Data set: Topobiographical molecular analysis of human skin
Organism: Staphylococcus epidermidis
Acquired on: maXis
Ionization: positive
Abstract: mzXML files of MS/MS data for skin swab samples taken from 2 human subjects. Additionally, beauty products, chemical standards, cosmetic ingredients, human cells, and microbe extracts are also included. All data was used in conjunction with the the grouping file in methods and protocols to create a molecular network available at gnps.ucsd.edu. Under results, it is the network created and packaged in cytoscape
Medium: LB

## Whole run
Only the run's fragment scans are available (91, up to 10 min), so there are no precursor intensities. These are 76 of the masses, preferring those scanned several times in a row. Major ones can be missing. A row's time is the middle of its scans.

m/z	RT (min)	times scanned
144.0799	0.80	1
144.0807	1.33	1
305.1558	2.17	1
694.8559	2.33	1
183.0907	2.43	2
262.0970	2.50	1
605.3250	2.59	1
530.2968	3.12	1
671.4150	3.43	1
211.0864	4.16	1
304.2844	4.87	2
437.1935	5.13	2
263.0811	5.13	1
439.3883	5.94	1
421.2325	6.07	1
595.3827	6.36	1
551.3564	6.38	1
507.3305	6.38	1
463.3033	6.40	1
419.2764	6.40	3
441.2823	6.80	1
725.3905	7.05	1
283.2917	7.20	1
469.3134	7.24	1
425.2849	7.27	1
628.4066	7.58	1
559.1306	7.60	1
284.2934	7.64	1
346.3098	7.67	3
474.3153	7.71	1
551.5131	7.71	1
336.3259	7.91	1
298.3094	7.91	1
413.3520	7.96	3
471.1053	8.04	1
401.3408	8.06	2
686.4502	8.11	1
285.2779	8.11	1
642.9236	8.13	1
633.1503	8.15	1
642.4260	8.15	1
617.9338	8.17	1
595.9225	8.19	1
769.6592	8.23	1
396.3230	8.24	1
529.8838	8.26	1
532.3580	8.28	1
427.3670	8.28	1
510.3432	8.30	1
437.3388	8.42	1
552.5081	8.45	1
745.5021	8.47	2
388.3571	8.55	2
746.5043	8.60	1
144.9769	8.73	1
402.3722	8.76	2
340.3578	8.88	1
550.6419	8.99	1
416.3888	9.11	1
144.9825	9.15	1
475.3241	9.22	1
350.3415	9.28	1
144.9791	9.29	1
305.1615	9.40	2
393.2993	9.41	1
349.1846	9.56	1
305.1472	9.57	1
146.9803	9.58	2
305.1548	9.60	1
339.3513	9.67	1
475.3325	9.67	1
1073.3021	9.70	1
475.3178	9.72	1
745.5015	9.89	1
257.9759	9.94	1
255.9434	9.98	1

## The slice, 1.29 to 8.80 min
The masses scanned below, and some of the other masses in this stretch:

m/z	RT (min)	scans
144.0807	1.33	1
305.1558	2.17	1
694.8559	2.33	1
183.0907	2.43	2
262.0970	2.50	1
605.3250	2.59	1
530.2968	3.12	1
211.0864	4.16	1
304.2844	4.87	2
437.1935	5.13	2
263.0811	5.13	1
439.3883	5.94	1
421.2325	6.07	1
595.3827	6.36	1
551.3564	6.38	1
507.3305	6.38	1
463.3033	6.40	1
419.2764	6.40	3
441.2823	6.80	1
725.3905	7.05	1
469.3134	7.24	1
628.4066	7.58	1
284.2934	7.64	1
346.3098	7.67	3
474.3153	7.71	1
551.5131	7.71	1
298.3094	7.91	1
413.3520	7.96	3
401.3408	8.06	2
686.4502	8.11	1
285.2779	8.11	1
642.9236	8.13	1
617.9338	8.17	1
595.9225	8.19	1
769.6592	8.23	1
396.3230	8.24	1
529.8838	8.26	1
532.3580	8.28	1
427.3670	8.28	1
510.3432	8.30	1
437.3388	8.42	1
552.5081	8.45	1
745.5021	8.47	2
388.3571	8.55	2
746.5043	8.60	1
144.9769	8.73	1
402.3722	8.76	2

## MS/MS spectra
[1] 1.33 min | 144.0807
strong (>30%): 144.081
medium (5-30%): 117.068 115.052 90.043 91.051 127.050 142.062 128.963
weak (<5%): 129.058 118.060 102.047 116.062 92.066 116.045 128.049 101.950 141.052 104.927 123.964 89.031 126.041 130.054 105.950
Composition C10H10N+; not identified further.

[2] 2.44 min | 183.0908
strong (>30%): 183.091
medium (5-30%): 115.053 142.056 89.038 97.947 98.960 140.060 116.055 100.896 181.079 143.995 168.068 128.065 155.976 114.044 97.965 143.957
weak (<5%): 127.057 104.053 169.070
Composition C12H11N2+; not identified further. A better scan would help confirm this.

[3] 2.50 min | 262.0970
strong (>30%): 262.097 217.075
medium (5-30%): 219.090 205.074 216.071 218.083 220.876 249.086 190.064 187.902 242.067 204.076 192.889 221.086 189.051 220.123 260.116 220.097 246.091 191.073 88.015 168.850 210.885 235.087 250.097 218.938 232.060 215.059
Ion formula probably C16H12N3O+.
Peak assignments: 190.064 C14H8N+ (C2H4N2O lost) | 205.074 C14H9N2+ (C2H3NO lost) | 217.075 C15H9N2+ (CH3NO lost) | 219.090 C15H11N2+ (HNCO lost) | 235.087 C15H11N2O+ (HCN lost) | 262.097 C16H12N3O+ precursor

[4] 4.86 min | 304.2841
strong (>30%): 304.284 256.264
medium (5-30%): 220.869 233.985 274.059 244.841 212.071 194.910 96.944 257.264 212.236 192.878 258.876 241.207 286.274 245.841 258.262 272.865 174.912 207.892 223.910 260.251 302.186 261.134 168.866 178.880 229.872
Ion formula probably C17H38NO3+.

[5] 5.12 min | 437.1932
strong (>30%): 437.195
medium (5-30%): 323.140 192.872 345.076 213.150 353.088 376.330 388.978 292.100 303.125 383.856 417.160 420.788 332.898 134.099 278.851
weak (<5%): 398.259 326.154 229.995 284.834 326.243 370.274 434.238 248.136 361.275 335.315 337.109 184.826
Ion formula probably C24H30NaO6+. Another ion of the same compound would help confirm this.

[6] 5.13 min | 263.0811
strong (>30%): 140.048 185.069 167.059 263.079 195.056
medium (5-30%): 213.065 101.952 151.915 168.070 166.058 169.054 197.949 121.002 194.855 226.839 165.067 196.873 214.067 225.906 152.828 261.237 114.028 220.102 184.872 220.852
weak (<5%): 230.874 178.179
[M+H]+ of C16H10N2O2; best candidate, uncertain: furan-2-yl(9H-pyrido[3,4-b]indol-1-yl)methanone, O=C(c1ccco1)c1nccc2c1[nH]c1ccccc12. A better scan would help confirm this.
Peak assignments: 140.048 C10H6N+ (C6H5NO2 lost) | 165.067 C13H9+ (C3H2N2O2 lost) | 167.059 C11H7N2+ (C5H4O2 lost) | 195.056 C12H7N2O+ (C4H4O lost) | 213.065 C12H9N2O2+ (C4H2 lost) | 263.079 C16H11N2O2+ precursor
Structure candidates for C16H10N2O2 [M+H]+, most likely first: furan-2-yl(9H-pyrido[3,4-b]indol-1-yl)methanone, O=C(c1ccco1)c1nccc2c1[nH]c1ccccc12, p=0.60 | furan-2-yl(pyrrolo[1,2-a]quinoxalin-4-yl)methanone, O=C(c1ccco1)c1nc2ccccc2n2cccc12, p=0.03 | none of these, p=0.37

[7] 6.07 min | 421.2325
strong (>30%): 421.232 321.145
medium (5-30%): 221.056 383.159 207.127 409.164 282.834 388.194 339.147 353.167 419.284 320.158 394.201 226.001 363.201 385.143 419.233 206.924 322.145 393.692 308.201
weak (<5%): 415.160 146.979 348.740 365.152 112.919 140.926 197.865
[M+Na]+ of C18H39O7P; best candidate, uncertain: Tri(butoxyethyl)phosphate, CCCCOCCOP(=O)(OCCOCCCC)OCCOCCCC.

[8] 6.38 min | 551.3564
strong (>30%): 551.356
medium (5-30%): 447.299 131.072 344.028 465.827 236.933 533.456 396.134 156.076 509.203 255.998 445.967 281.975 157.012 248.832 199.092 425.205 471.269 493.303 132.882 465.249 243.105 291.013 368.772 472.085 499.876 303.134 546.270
Ion formula probably C29H52NaO8+. Another ion of the same compound would help confirm this.

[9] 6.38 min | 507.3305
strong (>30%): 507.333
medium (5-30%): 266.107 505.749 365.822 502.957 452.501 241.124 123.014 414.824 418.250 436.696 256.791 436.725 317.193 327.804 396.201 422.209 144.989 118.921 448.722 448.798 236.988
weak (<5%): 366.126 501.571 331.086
Ion formula probably C27H48NaO7+. Another ion of the same compound would help confirm this.

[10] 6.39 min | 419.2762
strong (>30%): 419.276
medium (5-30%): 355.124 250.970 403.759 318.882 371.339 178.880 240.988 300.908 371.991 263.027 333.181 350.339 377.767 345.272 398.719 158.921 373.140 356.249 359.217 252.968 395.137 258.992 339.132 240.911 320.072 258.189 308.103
Ion formula probably C23H40NaO5+. Another ion of the same compound would help confirm this. Some main peaks are unassigned, so the spectrum may be mixed.

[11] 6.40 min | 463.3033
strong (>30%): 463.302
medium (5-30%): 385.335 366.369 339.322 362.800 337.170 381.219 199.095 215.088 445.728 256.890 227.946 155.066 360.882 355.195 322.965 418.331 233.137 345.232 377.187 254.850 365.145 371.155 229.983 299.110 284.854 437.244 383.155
Composition C25H44NaO6+; not identified further. Another ion of the same compound would help confirm this.

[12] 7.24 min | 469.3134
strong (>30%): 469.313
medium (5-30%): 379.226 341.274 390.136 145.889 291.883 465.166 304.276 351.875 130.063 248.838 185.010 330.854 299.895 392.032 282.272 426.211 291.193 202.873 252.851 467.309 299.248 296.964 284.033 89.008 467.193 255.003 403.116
Ion formula probably C24H46NaO7+. Another ion of the same compound would help confirm this. Some main peaks are unassigned, so the spectrum may be mixed.

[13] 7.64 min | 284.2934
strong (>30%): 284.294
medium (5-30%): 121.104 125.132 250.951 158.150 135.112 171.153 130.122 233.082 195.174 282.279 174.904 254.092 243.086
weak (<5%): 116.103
Ion formula probably C18H38NO+. A better scan would help confirm this.

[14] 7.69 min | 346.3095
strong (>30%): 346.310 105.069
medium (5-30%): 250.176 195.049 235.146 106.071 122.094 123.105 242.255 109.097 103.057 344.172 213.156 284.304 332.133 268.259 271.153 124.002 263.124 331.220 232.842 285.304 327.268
Likely N-(2-phenylethyl)pentadecanamide, CCCCCCCCCCCCCCC(=O)NCCc1ccccc1 or a close isomer (C23H39NO, [M+H]+).

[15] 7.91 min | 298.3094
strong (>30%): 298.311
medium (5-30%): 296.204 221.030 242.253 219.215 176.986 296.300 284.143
Ion formula probably C19H40NO+. Possibly formed in the source.

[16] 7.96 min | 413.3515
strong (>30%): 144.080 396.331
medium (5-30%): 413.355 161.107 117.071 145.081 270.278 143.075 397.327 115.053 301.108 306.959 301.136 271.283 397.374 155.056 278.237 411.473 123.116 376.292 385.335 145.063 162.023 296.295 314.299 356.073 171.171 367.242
[M+H]+ of C27H44N2O; a weak lead is Heptadecanoic acid tryptamide, CCCCCCCCCCCCCCCCC(=O)NCCc1c[nH]c2ccccc12 or something close to it.
Peak assignments: 115.053 C9H7+ | 123.116 C9H15+ | 144.080 C10H10N+ | 145.063 C10H9O+ | 161.107 C10H13N2+ | 270.278 C17H36NO+ (C10H9N lost) | 296.295 C19H38NO+ (C8H7N lost) | 413.355 C27H45N2O+ precursor
Structure candidates for C27H44N2O [M+H]+, most likely first: Heptadecanoic acid tryptamide, CCCCCCCCCCCCCCCCC(=O)NCCc1c[nH]c2ccccc12, p=0.32 | none of these, p=0.68

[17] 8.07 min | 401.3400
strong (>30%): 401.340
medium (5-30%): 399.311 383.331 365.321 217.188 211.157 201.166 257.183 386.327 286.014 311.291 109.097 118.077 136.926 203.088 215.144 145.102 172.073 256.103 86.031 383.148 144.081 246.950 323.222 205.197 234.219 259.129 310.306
Ion formula probably C27H45O2+.

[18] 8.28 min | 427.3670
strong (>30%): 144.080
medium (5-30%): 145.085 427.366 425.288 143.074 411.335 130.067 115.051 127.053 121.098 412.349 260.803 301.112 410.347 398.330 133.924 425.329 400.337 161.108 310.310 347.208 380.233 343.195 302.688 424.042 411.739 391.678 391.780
Likely Tryptamide 426.4, CCCCCCCCCCCCCCCCCC(=O)NCCc1c[nH]c2ccccc12 or a close isomer (C28H46N2O, [M+H]+).

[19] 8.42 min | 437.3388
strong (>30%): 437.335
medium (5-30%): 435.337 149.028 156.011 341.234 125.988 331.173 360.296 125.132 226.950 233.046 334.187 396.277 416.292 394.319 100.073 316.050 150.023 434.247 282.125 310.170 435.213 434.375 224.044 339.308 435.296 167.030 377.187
Ion formula probably C28H46NaO2+. Another ion of the same compound would help confirm this.

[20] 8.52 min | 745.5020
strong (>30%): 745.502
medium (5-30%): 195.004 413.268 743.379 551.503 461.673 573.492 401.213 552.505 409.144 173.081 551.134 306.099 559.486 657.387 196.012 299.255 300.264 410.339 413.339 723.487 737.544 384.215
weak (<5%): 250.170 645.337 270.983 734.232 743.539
Ion formula probably C38H75NaO10P+.
Peak assignments: 173.081 C8H13O4+ | 299.255 C18H35O3+ | 573.492 C34H70O4P+ (C4H5NaO6 lost) | 745.502 C38H75NaO10P+ precursor

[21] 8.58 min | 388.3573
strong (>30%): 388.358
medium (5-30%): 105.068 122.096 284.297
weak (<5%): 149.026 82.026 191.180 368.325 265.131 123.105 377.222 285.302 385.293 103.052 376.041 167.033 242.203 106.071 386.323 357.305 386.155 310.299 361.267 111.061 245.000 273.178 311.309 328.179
Ion C26H46NO+, likely [M+H]+ of C26H45NO; structure open.
Peak assignments: 103.052 C8H7+ | 105.068 C8H9+ | 122.096 C8H12N+ | 191.180 C14H23+ (C12H23NO lost) | 388.358 C26H46NO+ precursor
Structure candidates for C26H45NO [M+H]+, most likely first: N-(2-phenylethyl)octadecanamide, CCCCCCCCCCCCCCCCCC(=O)NCCc1ccccc1 (in silico), p=0.11 | none of these, p=0.89

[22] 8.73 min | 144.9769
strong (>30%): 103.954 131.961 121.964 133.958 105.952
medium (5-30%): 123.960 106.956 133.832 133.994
Likely inorganic or metal-containing ion.

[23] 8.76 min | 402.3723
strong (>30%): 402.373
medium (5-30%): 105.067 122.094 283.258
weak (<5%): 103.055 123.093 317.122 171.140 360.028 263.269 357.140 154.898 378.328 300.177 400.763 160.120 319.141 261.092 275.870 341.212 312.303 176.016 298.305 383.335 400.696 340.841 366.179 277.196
Ion C27H48NO+, likely [M+H]+ of C27H47NO; structure open.

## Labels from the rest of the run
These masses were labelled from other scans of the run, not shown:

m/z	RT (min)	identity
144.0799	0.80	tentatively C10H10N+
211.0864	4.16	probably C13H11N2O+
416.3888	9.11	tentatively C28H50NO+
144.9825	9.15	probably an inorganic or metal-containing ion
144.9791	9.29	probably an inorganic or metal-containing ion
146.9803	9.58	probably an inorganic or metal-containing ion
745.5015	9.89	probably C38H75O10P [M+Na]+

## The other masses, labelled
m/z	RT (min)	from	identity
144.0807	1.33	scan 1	probably C10H10N+
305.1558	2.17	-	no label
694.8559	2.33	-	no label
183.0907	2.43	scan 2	probably C12H11N2+
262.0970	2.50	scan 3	tentatively C16H12N3O+
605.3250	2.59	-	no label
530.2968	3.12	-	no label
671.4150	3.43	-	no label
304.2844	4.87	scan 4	tentatively C17H38NO3+
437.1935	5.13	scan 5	tentatively C24H30NaO6+
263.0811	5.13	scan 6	tentatively furan-2-yl(9H-pyrido[3,4-b]indol-1-yl)methanone, C16H10N2O2 [M+H]+
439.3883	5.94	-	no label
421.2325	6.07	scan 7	tentatively Tri(butoxyethyl)phosphate, C18H39O7P [M+Na]+, usually a lab contaminant
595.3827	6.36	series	likely a PEG-type polymer or detergent, in a series 44.026 Da apart in neutral mass
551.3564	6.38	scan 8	tentatively C29H52NaO8+, in a PEG-type series, so probably a contaminant
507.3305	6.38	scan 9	tentatively C27H48NaO7+, in a PEG-type series, so probably a contaminant
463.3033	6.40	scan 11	probably C25H44NaO6+, in a PEG-type series, so probably a contaminant
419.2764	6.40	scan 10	tentatively C23H40NaO5+ (the spectrum may be mixed), in a PEG-type series, so probably a contaminant
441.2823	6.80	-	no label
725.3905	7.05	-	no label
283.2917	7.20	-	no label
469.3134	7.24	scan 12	tentatively C24H46NaO7+ (the spectrum may be mixed)
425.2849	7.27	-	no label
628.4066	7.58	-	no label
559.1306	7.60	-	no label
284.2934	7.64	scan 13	tentatively C18H38NO+
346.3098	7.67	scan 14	likely N-(2-phenylethyl)pentadecanamide or an isomer, C23H39NO [M+H]+
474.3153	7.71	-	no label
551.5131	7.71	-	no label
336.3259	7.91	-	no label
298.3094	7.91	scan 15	tentatively C19H40NO+
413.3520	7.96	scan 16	tentatively Heptadecanoic acid tryptamide or an isomer, C27H44N2O [M+H]+
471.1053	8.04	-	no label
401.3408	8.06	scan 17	tentatively C27H45O2+
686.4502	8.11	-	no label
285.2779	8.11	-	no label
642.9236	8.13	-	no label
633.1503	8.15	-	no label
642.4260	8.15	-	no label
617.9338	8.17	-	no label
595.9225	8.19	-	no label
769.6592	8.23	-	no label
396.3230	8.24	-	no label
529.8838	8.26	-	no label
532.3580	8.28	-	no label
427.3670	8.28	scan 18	likely Tryptamide 426.4 or an isomer, C28H46N2O [M+H]+
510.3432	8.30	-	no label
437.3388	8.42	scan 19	tentatively C28H46NaO2+
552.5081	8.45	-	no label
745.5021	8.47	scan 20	tentatively C38H75NaO10P+
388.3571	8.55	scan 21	probably C26H45NO [M+H]+
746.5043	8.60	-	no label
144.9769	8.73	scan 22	probably an inorganic or metal-containing ion
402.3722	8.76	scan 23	probably C27H47NO [M+H]+
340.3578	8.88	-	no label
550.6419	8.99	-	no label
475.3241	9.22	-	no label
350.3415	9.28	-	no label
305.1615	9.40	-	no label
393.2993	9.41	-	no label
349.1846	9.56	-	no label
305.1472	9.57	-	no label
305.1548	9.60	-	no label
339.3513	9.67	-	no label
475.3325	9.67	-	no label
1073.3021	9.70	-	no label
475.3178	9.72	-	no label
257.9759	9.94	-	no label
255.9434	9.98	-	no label